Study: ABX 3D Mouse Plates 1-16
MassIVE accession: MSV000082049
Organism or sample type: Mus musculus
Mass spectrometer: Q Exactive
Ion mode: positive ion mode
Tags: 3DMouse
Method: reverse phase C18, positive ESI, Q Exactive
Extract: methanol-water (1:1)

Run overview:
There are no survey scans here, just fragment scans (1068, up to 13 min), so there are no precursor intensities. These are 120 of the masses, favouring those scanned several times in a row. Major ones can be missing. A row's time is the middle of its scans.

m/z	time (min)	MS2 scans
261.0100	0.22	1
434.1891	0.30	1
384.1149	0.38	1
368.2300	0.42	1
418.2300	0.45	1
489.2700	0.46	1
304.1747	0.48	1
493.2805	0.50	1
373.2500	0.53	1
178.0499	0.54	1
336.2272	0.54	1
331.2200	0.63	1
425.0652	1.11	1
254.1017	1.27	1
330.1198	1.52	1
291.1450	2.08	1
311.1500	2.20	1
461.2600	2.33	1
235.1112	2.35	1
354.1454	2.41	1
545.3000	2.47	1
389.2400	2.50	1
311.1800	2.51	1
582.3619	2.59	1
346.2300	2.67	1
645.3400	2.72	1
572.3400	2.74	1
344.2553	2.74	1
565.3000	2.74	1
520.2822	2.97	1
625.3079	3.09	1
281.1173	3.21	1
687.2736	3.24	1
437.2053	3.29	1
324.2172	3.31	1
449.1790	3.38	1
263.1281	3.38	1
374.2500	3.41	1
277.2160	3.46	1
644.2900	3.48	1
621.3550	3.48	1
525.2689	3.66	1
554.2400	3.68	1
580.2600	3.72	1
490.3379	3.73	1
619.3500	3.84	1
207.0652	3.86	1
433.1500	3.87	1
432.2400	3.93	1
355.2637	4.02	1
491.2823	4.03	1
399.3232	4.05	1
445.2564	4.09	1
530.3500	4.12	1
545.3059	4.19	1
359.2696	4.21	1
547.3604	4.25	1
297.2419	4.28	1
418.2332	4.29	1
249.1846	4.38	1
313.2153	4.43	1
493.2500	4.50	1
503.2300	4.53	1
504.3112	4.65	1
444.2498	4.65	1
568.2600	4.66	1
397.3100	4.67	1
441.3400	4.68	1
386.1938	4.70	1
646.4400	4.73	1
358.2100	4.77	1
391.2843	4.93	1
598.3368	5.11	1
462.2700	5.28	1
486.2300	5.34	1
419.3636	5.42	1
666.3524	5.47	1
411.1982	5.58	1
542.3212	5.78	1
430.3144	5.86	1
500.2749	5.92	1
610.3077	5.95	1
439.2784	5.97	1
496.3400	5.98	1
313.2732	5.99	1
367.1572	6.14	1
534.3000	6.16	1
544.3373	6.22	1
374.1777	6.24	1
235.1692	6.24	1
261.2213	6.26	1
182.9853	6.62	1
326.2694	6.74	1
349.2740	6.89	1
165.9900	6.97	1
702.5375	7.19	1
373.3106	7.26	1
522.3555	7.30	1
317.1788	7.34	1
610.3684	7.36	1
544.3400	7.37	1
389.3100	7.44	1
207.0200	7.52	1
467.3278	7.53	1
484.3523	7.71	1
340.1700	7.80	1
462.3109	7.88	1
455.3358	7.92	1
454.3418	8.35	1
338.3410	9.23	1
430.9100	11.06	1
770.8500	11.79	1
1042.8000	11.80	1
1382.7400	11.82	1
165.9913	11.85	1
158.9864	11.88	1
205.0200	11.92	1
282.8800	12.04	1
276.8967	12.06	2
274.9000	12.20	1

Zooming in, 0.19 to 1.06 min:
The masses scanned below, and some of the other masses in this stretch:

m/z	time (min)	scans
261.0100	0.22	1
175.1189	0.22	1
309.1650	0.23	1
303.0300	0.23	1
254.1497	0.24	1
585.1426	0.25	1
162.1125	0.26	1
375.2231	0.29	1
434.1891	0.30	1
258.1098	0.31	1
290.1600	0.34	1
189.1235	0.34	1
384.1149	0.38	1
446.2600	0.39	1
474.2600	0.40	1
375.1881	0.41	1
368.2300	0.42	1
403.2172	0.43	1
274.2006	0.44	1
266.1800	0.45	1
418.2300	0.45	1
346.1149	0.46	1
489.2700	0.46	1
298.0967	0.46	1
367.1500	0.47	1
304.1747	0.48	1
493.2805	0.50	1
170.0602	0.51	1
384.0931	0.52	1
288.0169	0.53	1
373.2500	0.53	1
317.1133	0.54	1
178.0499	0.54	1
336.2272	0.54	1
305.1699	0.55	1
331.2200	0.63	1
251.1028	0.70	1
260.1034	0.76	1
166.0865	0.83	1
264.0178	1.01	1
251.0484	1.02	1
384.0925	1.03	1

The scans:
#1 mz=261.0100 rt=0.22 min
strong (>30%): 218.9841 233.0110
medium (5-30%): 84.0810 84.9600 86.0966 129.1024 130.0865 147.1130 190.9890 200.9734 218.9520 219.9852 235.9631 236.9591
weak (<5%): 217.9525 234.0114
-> Likely metal adduct ion.

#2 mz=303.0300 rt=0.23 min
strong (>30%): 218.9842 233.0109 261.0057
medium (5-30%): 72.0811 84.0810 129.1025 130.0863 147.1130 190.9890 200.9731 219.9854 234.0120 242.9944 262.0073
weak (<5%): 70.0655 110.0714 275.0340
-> By mass alone: 84.0810 C5H10N+, 72.0811 C4H10N+.

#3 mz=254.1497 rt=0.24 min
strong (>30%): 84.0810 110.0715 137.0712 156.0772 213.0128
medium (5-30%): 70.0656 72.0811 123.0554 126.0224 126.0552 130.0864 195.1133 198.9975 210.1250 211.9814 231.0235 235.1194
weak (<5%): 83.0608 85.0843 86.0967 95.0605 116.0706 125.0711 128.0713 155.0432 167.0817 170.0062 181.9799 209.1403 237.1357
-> Assigned ions: 137.0712 C7H9N2O+, 110.0715 C5H8N3+, 84.0810 C5H10N+. Ion C12H20N3O3+, likely [M+H]+ of C12H19N3O3; structure open. Likely class: Carboxylic acids and derivatives.

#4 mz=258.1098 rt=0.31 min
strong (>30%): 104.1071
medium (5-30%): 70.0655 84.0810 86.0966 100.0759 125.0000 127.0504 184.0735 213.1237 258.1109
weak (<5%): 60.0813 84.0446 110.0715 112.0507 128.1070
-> Fragment formulas: 104.1071 C5H14NO+, 84.0810 C5H10N+. The ion is C8H21NO6P+. Likely class: Glycerophospholipids.

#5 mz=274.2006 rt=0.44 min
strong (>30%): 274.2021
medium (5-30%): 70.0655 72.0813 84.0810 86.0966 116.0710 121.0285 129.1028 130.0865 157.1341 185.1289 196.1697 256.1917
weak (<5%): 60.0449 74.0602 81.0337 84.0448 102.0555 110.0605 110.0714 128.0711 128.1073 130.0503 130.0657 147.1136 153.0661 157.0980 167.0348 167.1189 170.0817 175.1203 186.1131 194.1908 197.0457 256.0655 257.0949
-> Fragment formulas: 256.1917 C14H26NO3+, 86.0966 C5H12N+, 84.0810 C5H10N+, 72.0813 C4H10N+. Ion C14H28NO4+, likely [M+H]+ of C14H27NO4; structure open.
Ranked candidates for C14H27NO4 [M+H]+: 2-(nonylamino)pentanedioic acid, CCCCCCCCCNC(CCC(=O)O)C(=O)O: 0.11; something else: 0.89

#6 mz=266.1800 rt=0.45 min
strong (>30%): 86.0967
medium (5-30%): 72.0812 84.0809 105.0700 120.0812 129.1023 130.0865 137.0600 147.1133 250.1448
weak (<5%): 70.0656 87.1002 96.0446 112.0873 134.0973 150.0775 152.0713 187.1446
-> By mass alone: 86.0967 C5H12N+, 72.0812 C4H10N+. Commonly read as 86.0967 (leucine or isoleucine immonium), though other structures fit.

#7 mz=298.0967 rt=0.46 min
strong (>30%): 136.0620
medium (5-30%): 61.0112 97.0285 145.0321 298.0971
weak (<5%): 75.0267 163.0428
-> Fragment formulas: 145.0321 C6H9O2S+, 136.0620 C5H6N5+, 61.0112 C2H5S+. Neutral formula C11H15N5O3S ([M+H]+); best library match 5'-methylthioadenosine, SMILES C1(O)C(CSC)OC(n2cnc3c(N)ncnc32)C1O. Class: 5-deoxyribonucleosides.

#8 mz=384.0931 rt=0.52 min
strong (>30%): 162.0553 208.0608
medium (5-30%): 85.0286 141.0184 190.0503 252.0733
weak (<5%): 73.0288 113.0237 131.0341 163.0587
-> Ion C16H18NO10+, likely [M+H]+ of C16H17NO10; structure open. Likely class: Organooxygen compounds.

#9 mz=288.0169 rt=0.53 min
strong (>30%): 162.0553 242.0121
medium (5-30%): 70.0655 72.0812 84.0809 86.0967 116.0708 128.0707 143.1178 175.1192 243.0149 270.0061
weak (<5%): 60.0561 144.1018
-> Assigned product ions: 270.0061 C10H8NO6S+, 242.0121 C9H8NO5S+, 162.0553 C9H8NO2+. Ion C10H10NO7S+, likely [M+H]+ of C10H9NO7S; structure open.
Ranked candidates for C10H9NO7S [M+H]+: O=C(O)CC1C(=O)Nc2ccc(OS(=O)(=O)O)cc21 (in silico): 0.11; something else: 0.89

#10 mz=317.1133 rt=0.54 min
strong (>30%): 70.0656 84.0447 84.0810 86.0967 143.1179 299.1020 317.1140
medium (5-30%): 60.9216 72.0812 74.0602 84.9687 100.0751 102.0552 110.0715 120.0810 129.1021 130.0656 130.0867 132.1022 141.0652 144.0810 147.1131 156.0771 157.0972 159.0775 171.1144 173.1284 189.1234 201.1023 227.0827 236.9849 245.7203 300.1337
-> Peaks explained: 84.0810 C5H10N+, 70.0656 C4H8N+. Ion C16H17N2O5+; neutral C16H16N2O5, RDBE 10; structure open.

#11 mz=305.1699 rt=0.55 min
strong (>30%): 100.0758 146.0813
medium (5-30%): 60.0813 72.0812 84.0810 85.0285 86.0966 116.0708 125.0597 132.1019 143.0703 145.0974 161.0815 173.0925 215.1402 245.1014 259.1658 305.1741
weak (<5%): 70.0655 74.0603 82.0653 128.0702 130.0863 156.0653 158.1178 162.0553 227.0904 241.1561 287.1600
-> Assigned product ions: 146.0813 C6H12NO3+, 100.0758 C5H10NO+. Ion C13H25N2O6+, likely [M+H]+ of C13H24N2O6; structure open. Likely class: Carboxylic acids and derivatives.
Ranked candidates for C13H24N2O6 [M+H]+: CCC(C)C(NC(=O)C(NC(C)C(=O)O)C(C)O)C(=O)O (in silico): 0.05; CCC(C)C(NC(=O)C(C)NC(C(=O)O)C(C)O)C(=O)O (in silico): 0.05; something else: 0.90

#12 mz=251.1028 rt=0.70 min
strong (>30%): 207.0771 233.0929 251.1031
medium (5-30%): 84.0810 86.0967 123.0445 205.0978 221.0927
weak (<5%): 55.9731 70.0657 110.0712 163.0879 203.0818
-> Fragments: 233.0929 C12H13N2O3+, 221.0927 C11H13N2O3+, 207.0771 C10H11N2O3+, 205.0978 C11H13N2O2+, 123.0445 C7H7O2+, 84.0810 C5H10N+. The ion is C12H15N2O4+.

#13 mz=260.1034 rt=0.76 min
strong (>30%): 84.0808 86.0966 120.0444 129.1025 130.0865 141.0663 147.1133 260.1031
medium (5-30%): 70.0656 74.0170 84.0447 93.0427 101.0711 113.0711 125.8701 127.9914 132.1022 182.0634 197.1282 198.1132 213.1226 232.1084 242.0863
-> Ion formula probably C13H14N3O3+. This spectrum alone may not be enough to confirm it.

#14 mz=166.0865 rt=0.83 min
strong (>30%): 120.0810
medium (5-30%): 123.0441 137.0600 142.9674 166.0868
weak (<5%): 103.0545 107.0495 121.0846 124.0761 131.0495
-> Fragment formulas: 137.0600 C8H9O2+, 123.0441 C7H7O2+, 120.0810 C8H10N+. The ion is C9H12NO2+. Likely class: Carboxylic acids and derivatives.

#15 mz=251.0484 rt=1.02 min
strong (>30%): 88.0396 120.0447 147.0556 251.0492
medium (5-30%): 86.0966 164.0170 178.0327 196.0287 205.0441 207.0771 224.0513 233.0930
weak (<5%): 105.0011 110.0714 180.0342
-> Fragment formulas: 147.0556 C8H7N2O+, 120.0447 C7H6NO+, 88.0396 C3H6NO2+. Ion C11H11N2O3S+, likely [M+H]+ of C11H10N2O3S; structure open.
Ranked candidates for C11H10N2O3S [M+H]+: O=C(O)C1CSC2(N1)C(=O)Nc1ccccc12: 0.18; O=C(O)C1CSC2Nc3ccccc3C(=O)N21 (in silico): 0.09; something else: 0.73

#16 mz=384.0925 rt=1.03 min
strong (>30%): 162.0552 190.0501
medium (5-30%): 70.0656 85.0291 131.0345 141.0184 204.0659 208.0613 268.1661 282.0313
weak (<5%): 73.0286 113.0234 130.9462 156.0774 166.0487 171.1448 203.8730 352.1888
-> The ion is C16H18NO10+. Likely class: Organooxygen compounds.

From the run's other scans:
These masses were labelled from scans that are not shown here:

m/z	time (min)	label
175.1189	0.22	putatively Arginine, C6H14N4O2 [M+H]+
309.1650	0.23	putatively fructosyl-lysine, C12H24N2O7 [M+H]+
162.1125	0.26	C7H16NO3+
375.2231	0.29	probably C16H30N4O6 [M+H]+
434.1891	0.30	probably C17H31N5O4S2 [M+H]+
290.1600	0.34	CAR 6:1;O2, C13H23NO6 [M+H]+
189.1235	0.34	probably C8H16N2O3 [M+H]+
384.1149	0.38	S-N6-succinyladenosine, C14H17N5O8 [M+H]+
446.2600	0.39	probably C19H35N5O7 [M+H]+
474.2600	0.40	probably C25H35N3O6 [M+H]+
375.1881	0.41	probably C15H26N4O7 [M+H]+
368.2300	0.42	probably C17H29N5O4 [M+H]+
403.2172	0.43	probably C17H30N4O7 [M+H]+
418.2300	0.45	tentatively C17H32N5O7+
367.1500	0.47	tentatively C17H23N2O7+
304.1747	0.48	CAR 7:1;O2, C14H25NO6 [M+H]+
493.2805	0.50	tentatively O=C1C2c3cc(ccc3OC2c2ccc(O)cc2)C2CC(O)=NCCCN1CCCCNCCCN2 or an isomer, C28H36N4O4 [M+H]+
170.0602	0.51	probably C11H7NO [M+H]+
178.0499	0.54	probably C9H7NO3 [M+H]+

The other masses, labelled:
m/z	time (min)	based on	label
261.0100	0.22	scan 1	probably a metal adduct ion
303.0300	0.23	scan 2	unassigned
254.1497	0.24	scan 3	probably C12H19N3O3 [M+H]+
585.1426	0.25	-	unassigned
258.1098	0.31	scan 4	C8H21NO6P+
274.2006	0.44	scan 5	probably C14H27NO4 [M+H]+
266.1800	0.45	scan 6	unassigned
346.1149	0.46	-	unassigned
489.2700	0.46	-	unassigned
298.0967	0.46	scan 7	putatively 5'-methylthioadenosine, C11H15N5O3S [M+H]+
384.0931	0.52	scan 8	probably C16H17NO10 [M+H]+
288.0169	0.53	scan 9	probably C10H9NO7S [M+H]+
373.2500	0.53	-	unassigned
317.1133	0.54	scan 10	C16H17N2O5+
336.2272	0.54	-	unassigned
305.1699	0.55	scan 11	probably C13H24N2O6 [M+H]+
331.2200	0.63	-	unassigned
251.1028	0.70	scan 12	C12H15N2O4+
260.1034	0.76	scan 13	tentatively C13H14N3O3+
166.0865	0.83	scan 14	C9H12NO2+
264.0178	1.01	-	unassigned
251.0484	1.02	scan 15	probably C11H10N2O3S [M+H]+
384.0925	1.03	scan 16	C16H18NO10+